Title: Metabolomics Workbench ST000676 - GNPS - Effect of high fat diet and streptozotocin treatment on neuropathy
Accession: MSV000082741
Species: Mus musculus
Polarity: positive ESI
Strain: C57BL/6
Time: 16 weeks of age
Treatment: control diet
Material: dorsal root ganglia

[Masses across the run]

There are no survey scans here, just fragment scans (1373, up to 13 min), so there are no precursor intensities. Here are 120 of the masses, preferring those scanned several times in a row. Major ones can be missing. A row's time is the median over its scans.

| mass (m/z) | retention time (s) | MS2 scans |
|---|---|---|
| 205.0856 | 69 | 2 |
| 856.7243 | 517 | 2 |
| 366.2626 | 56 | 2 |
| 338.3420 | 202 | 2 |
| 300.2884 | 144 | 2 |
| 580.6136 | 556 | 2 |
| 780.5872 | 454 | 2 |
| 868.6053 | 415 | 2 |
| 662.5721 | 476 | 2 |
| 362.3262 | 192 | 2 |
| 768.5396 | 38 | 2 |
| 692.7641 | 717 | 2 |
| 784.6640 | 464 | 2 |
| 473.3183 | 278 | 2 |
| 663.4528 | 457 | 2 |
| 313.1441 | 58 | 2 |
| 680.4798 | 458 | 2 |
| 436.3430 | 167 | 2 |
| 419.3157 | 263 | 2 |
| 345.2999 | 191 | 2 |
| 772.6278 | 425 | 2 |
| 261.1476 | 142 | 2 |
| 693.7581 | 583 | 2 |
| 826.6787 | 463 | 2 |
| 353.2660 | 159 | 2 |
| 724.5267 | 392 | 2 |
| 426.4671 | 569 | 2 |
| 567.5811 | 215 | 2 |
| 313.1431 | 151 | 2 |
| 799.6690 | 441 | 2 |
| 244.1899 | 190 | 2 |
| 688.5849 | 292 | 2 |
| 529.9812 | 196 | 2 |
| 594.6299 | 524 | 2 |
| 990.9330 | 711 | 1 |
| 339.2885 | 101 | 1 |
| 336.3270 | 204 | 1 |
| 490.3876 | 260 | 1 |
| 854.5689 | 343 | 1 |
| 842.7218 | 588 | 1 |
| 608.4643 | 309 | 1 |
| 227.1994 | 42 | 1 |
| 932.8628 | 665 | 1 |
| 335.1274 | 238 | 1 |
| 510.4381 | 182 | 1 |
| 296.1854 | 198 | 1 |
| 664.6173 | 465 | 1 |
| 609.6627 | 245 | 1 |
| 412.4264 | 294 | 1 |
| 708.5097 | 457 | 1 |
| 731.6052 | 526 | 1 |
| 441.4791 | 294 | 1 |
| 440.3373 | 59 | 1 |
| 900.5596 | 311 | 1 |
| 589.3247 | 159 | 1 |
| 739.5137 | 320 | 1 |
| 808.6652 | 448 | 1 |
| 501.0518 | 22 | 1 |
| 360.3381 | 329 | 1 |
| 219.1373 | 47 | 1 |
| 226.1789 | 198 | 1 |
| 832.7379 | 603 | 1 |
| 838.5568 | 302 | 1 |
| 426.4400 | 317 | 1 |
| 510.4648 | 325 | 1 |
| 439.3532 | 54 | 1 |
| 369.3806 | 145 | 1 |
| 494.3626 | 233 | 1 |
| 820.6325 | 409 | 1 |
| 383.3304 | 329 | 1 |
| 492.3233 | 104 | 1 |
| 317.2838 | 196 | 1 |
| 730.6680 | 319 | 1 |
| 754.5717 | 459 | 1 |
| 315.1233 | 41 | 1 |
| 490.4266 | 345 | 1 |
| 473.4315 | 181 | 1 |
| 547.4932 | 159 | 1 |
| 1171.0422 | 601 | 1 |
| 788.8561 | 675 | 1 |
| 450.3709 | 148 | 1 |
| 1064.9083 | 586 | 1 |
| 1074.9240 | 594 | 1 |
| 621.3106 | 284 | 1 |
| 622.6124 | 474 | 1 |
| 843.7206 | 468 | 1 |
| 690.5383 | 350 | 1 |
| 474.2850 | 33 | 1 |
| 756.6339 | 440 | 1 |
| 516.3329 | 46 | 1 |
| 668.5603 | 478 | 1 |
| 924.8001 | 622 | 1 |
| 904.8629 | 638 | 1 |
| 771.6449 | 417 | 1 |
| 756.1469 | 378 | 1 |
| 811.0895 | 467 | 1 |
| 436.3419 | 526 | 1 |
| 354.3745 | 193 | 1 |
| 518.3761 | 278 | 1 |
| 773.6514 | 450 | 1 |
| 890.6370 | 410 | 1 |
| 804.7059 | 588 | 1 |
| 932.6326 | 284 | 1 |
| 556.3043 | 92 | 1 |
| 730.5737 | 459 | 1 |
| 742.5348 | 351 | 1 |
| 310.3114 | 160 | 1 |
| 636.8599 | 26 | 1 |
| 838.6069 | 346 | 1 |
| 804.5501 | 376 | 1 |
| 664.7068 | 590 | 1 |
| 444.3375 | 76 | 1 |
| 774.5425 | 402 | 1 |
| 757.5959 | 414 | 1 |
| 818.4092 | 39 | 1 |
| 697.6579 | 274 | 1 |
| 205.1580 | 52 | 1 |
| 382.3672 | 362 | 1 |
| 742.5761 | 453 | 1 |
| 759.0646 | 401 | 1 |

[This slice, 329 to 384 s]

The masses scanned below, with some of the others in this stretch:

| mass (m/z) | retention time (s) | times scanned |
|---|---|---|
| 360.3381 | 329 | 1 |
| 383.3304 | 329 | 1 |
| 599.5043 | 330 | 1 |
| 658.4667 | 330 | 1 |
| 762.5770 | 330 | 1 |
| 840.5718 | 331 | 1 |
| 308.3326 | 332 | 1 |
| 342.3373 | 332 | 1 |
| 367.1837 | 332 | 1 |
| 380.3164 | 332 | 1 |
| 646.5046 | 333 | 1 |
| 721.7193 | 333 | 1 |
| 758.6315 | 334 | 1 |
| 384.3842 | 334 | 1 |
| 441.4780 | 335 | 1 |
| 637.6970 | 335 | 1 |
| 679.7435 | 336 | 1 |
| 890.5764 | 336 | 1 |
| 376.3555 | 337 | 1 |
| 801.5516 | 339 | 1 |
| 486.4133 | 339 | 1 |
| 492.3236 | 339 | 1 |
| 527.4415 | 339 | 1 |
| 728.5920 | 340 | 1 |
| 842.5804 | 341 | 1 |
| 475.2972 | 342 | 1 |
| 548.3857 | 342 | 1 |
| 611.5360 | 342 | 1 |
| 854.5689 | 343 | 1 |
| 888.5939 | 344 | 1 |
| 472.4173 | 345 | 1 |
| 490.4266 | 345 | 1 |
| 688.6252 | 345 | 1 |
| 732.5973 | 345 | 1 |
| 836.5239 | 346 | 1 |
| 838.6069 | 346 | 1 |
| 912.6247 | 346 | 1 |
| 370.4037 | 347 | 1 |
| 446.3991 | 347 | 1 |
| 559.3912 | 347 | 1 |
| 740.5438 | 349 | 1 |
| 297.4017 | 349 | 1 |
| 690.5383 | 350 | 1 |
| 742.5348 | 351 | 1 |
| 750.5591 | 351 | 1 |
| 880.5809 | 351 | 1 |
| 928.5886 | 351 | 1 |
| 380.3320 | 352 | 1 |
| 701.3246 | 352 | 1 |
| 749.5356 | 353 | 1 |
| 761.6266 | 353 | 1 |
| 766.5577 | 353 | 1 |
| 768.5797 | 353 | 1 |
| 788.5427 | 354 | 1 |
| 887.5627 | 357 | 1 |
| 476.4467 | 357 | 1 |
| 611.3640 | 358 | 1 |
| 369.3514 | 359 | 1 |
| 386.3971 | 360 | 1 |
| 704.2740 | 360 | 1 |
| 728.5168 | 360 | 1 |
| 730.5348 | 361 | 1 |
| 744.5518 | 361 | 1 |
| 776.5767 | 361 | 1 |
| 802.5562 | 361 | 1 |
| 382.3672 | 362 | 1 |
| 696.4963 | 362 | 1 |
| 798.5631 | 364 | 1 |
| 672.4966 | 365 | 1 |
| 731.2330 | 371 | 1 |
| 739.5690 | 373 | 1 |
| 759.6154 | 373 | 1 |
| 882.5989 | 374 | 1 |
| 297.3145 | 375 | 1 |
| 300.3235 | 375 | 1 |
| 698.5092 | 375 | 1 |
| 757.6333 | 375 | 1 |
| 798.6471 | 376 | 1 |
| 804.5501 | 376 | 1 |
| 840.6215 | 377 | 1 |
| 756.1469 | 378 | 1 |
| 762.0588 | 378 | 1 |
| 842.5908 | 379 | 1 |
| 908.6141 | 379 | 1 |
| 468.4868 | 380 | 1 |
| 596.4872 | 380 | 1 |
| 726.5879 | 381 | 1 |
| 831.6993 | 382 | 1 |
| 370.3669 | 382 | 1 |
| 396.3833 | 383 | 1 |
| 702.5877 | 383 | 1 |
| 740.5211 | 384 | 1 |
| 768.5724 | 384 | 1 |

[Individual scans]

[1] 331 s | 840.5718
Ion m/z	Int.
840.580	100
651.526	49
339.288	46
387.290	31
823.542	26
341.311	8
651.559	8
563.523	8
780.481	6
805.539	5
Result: Neutral losses: H2O + NH3 to 805.539. Ion C46H83NO10P+, likely [M+NH4]+ of C46H79O10P; structure open. (p = 0.88) Likely class: Glycerophospholipids. A better scan would help confirm this.

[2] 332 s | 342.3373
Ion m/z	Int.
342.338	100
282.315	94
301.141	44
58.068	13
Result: Neutral losses: C2H4O2 to 282.315. Ion formula probably C21H44NO2+. (p = 0.69)

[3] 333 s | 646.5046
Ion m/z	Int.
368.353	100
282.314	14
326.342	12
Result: Formula candidates: C39H68NO6+ 0.50.

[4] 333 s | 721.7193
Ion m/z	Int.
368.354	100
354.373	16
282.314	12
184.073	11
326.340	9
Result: Formula candidates: C46H93N2O3+ 0.22.

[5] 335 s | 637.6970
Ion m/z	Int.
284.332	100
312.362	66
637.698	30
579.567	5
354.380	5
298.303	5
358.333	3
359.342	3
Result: Formula candidates: C42H89N2O+ 0.57. If right, neutral C42H88N2O, [M+H]+.

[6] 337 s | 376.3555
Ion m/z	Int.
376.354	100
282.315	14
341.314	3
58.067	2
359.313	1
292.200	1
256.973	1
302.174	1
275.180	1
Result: Formula candidates: C25H46NO+ 0.29.

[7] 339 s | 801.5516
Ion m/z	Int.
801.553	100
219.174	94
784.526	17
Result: Neutral losses: NH3 to 784.526. Tentatively Irganox 3114, CC(C)(C)c1cc(Cn2c(=O)n(Cc3cc(C(C)(C)C)c(O)c(C(C)(C)C)c3)c(=O)n(Cc3cc(C(C)(C)C)c(O)c(C(C)(C)C)c3)c2=O)cc(C(C)(C)C)c1O (C48H69N3O6, [M+NH4]+). (p = 0.65). Likely class: Benzene and substituted derivatives.
Ranked candidates for C48H69N3O6 [M+NH4]+: Irganox 3114, CC(C)(C)c1cc(Cn2c(=O)n(Cc3cc(C(C)(C)C)c(O)c(C(C)(C)C)c3)c(=O)n(Cc3cc(C(C)(C)C)c(O)c(C(C)(C)C)c3)c2=O)cc(C(C)(C)C)c1O (0.65) | something else (0.35)

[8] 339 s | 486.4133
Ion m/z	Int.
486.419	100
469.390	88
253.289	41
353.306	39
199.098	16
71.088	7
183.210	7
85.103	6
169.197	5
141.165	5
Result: Fragments with one fitting formula: 141.165 C10H21+. Formula candidates: C28H56NO5+ 0.87. If right, neutral C28H52O5, [M+NH4]+.

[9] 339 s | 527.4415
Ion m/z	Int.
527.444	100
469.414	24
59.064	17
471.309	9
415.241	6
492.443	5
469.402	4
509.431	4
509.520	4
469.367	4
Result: Neutral losses: H2O to 509.431. Composition C30H59N2O5+; not identified further. Another ion of the same compound would help confirm this.

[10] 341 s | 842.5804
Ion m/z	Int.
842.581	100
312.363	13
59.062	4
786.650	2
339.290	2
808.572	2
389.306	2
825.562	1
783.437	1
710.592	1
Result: Ion formula probably C50H76N5O6+. Another ion of the same compound would help confirm this. (p = 0.72)

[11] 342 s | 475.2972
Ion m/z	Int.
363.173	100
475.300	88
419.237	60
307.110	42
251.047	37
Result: Neutral losses: C4H8 to 419.237. Tentatively bis(2,4-ditert-butylphenyl) hydrogen phosphate, CC(C)(C)c1ccc(OP(=O)(O)Oc2ccc(C(C)(C)C)cc2C(C)(C)C)c(C(C)(C)C)c1 (C28H43O4P, [M+H]+). (p = 0.59). Likely class: Organic phosphoric acids and derivatives.
Ranked candidates for C28H43O4P [M+H]+: bis(2,4-ditert-butylphenyl) hydrogen phosphate, CC(C)(C)c1ccc(OP(=O)(O)Oc2ccc(C(C)(C)C)cc2C(C)(C)C)c(C(C)(C)C)c1 (0.59) | something else (0.41)

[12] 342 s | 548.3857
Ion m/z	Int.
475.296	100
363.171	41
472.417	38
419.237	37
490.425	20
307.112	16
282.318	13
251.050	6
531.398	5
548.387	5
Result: Formula candidates: C32H55NO4P+ 0.26.

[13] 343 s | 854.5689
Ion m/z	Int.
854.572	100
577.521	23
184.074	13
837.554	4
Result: Ion formula probably C43H85NO13P+. (p = 0.59)

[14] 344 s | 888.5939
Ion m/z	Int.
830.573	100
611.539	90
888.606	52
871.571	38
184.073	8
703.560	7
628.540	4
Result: Neutral losses: NH3 to 871.571. Ion formula probably C47H87NO12P+. A better scan would help confirm this. (p = 0.80)

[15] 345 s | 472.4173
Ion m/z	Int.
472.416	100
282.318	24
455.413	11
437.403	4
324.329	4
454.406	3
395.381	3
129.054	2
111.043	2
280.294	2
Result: Neutral losses: H2O to 454.406. Ion formula probably C31H54NO2+. Another ion of the same compound would help confirm this.

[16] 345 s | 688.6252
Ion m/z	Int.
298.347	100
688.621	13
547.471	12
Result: Ion formula probably C44H82NO4+. (p = 0.55)

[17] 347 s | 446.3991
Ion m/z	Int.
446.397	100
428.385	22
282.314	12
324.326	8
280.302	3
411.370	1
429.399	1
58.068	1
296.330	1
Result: Ion formula probably C29H52NO2+. Another ion of the same compound would help confirm this.

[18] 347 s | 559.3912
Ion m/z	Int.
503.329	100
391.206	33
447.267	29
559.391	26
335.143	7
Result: Neutral losses: C4H8 to 503.329. Ion C34H56O4P+, likely [M+H]+ of C34H55O4P; structure open. (p = 0.78)

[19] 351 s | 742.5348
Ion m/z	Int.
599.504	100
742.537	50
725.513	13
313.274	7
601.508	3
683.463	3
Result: [M+NH4]+ of C41H73O8P; a weak lead is CCCCCC=CCC=CCC=CCC=CCCCC(=O)OC(COC(=O)CCCCCCCCCCCCCCC)COP(=O)(O)OCC or something close to it. (p = 0.52) Likely class: Glycerophospholipids.

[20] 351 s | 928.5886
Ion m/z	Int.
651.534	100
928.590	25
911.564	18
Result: Neutral losses: NH3 to 911.564. Tentatively the lipid PI 40:6 (C49H83O13P, [M+NH4]+). (p = 0.58)

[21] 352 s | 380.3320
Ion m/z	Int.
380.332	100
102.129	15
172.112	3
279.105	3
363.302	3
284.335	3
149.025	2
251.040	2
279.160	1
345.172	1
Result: Fragments with one fitting formula: 172.112 C12H14N+.

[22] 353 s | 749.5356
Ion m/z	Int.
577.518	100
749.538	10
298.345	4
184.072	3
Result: Ion C40H78O10P+, likely [M+H]+ of C40H77O10P; structure open. A better scan would help confirm this. (p = 0.71)

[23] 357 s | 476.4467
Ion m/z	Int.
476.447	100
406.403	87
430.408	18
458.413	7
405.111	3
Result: Ion formula probably C31H58NO2+. (p = 0.72)

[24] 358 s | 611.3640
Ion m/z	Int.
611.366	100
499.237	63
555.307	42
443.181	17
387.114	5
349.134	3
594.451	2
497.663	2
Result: Ion C28H52N4NaO9+, likely [M+Na]+ of C28H52N4O9; structure open. A better scan would help confirm this. (p = 0.78).
Ranked candidates for C28H52N4O9 [M+Na]+: CC(C)(C)OC(=O)CN1CCN(CC(=O)O)CC[N+]([O-])(CC(=O)OC(C)(C)C)CCN(CC(=O)OC(C)(C)C)CC1 (in silico) (0.13) | something else (0.87)

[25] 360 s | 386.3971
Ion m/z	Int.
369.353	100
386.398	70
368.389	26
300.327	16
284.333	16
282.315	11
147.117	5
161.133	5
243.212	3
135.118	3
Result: Neutral losses: H2O to 368.389. Composition C24H52NO2+; not identified further.

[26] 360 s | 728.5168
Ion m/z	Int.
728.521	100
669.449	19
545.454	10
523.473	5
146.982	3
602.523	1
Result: Ion C38H76NNaO8P+, likely [M+Na]+ of C38H76NO8P; structure open. (p = 0.75) Likely class: Glycerophospholipids.

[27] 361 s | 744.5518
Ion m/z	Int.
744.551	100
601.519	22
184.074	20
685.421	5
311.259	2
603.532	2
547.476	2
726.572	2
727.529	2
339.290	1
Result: Ion formula probably C41H79NO8P+. (p = 0.77) Likely class: Glycerophospholipids.

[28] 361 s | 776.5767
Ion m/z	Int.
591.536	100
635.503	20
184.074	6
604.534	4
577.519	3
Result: Ion formula probably C42H83NO9P+. A better scan would help confirm this. (p = 0.69)

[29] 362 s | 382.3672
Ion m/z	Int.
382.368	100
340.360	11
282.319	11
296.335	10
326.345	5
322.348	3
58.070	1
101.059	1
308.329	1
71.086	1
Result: Composition C24H48NO2+; not identified further. A better scan would help confirm this.

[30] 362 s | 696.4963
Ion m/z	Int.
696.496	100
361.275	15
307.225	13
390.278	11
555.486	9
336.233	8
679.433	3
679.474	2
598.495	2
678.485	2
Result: Composition C39H71NO7P+; not identified further. (p = 0.99) Likely class: Glycerophospholipids.

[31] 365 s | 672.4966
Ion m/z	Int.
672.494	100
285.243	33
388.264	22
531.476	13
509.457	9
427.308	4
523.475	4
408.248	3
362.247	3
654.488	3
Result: Neutral losses: C2H8NO4P to 531.476. Tentatively the lipid PE O-32:3 (C37H70NO7P, [M+H]+). (p = 0.65)

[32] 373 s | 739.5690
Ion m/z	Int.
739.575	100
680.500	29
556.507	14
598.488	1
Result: Ion C40H81N2NaO6P+, likely [M+Na]+ of C40H81N2O6P; structure open. (p = 0.88) Likely class: Sphingolipids.

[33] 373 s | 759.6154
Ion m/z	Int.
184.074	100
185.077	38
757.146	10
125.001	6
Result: Tentatively the lipid SM 37:3;O2 (C42H81N2O6P, [M+NH4]+). What was isolated is the M+1 isotope of that ion. (p = 0.60)

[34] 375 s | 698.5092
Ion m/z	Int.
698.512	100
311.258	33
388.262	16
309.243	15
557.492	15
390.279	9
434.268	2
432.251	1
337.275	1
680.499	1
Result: Neutral losses: C2H8NO4P to 557.492. Tentatively the lipid PE O-34:4 (C39H72NO7P, [M+H]+). (p = 0.51)

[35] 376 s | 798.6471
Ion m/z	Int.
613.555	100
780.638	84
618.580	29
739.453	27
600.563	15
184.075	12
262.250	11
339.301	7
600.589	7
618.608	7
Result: Neutral losses: H2O to 780.638. Ion formula probably C45H89N3O6P+. Another ion of the same compound would help confirm this. (p = 0.63)

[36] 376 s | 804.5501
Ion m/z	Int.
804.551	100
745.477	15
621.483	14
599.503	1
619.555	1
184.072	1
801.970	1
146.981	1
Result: Neutral losses: C3H9N to 745.477. Ion C44H80NNaO8P+, likely [M+Na]+ of C44H80NO8P; structure open. (p = 0.74) Likely class: Glycerophospholipids.

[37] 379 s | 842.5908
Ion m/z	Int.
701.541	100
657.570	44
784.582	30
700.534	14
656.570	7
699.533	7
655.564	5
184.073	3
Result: Ion formula probably C46H85NO10P+. A better scan would help confirm this.

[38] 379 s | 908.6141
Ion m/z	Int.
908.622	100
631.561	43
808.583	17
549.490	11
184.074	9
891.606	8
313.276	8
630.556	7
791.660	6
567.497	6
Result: Ion formula probably C47H89NO13P+. What was isolated is the M+2 isotope of that ion. (p = 0.76)

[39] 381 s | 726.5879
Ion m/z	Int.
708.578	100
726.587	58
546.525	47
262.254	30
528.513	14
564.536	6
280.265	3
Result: Neutral losses: H2O to 708.578, C6H12O6 to 546.525. Tentatively the lipid HexCer 36:2;O2 (C42H79NO8, [M+H]+). (p = 0.63)

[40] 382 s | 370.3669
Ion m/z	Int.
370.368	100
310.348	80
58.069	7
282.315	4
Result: Ion formula probably C23H48NO2+. (p = 0.63).
Ranked candidates for C23H47NO2 [M+H]+: 3-(icosylamino)propanoic acid, CCCCCCCCCCCCCCCCCCCCNCCC(=O)O (0.11) | something else (0.89)

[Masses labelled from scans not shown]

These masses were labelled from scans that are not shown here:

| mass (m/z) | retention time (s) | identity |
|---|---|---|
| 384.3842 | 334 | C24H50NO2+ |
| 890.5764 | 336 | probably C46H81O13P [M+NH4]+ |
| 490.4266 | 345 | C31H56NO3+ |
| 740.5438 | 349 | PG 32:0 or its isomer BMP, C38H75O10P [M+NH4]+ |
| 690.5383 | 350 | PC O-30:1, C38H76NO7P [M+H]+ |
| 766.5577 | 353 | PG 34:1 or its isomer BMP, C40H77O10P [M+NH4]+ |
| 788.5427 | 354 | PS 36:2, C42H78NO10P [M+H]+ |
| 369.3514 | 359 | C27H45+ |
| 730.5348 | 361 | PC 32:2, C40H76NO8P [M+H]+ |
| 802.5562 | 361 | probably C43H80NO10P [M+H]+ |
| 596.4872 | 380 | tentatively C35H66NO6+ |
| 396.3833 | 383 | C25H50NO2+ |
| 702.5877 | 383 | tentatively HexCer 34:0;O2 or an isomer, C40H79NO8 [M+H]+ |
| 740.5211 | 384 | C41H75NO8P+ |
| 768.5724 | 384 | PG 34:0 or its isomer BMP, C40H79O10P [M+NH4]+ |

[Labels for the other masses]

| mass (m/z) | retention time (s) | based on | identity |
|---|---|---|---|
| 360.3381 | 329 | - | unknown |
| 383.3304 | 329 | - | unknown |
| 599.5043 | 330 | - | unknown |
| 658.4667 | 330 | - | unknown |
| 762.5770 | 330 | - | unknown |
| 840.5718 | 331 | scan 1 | probably C46H79O10P [M+NH4]+ |
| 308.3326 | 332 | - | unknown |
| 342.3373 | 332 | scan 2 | tentatively C21H44NO2+ |
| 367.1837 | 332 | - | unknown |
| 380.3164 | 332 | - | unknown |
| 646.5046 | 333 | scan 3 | unknown |
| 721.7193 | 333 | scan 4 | unknown |
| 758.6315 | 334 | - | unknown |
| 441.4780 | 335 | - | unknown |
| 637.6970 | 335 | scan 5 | unknown |
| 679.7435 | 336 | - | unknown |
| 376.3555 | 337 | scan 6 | unknown |
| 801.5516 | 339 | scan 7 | tentatively Irganox 3114, C48H69N3O6 [M+NH4]+, usually a lab contaminant |
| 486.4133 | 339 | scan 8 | unknown |
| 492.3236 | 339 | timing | probably [M+NH4]+ of the molecule that gives 475.2972 (C28H43O4P), usually a lab contaminant |
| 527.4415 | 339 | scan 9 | probably C30H59N2O5+ |
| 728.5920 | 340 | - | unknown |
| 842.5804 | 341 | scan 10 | tentatively C50H76N5O6+ |
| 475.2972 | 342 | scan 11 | tentatively bis(2,4-ditert-butylphenyl) hydrogen phosphate, C28H43O4P [M+H]+, usually a lab contaminant |
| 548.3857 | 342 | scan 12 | unknown |
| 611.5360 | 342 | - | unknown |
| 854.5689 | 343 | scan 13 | tentatively C43H85NO13P+ |
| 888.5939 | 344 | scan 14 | tentatively C47H87NO12P+ |
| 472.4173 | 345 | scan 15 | tentatively C31H54NO2+ |
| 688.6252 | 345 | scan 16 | tentatively C44H82NO4+ |
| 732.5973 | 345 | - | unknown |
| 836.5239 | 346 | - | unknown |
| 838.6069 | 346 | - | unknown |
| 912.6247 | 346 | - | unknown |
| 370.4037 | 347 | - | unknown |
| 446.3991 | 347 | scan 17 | tentatively C29H52NO2+ |
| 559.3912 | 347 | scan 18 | probably C34H55O4P [M+H]+ |
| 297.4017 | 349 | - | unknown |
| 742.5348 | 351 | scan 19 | tentatively CCCCCC=CCC=CCC=CCC=CCCCC(=O)OC(COC(=O)CCCCCCCCCCCCCCC)COP(=O)(O)OCC or an isomer, C41H73O8P [M+NH4]+ |
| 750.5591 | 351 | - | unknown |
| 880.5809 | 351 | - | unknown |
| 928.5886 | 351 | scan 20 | tentatively PI 40:6, C49H83O13P [M+NH4]+ |
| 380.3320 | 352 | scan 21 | unknown |
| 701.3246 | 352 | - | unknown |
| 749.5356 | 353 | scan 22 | probably C40H77O10P [M+H]+ |
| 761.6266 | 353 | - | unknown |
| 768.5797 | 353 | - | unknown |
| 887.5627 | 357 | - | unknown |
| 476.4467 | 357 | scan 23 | tentatively C31H58NO2+ |
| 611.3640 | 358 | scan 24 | probably C28H52N4O9 [M+Na]+ |
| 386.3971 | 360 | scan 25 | probably C24H52NO2+ |
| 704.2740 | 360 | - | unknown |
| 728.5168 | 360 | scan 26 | probably C38H76NO8P [M+Na]+ |
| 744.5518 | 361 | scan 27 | tentatively C41H79NO8P+ |
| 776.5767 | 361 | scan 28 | tentatively C42H83NO9P+ |
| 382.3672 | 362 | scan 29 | probably C24H48NO2+ |
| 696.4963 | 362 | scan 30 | C39H71NO7P+ |
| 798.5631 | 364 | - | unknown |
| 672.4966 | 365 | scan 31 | tentatively PE O-32:3, C37H70NO7P [M+H]+ |
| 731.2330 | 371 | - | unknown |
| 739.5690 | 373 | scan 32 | probably C40H81N2O6P [M+Na]+ |
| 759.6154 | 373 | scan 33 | perhaps an isotope peak of C42H85N3O6P+ |
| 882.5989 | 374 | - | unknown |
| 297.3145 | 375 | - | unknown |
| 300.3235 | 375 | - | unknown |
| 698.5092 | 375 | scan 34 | tentatively PE O-34:4, C39H72NO7P [M+H]+ |
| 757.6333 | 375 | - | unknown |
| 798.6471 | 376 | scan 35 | tentatively C45H89N3O6P+ |
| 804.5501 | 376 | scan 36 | probably C44H80NO8P [M+Na]+ |
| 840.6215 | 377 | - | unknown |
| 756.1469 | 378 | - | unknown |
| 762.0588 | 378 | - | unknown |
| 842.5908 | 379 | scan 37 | tentatively C46H85NO10P+ |
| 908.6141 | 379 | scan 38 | perhaps an isotope peak of C47H89NO13P+ |
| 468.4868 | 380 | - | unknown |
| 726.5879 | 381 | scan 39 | tentatively HexCer 36:2;O2, C42H79NO8 [M+H]+ |
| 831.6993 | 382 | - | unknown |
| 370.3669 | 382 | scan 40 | tentatively C23H48NO2+ |

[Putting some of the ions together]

- At 342 s, 2 masses probably come from one molecule, tentatively bis(2,4-ditert-butylphenyl) hydrogen phosphate (C28H43O4P), usually a lab contaminant: 475.2972 [M+H]+ and 492.3236 [M+NH4]+.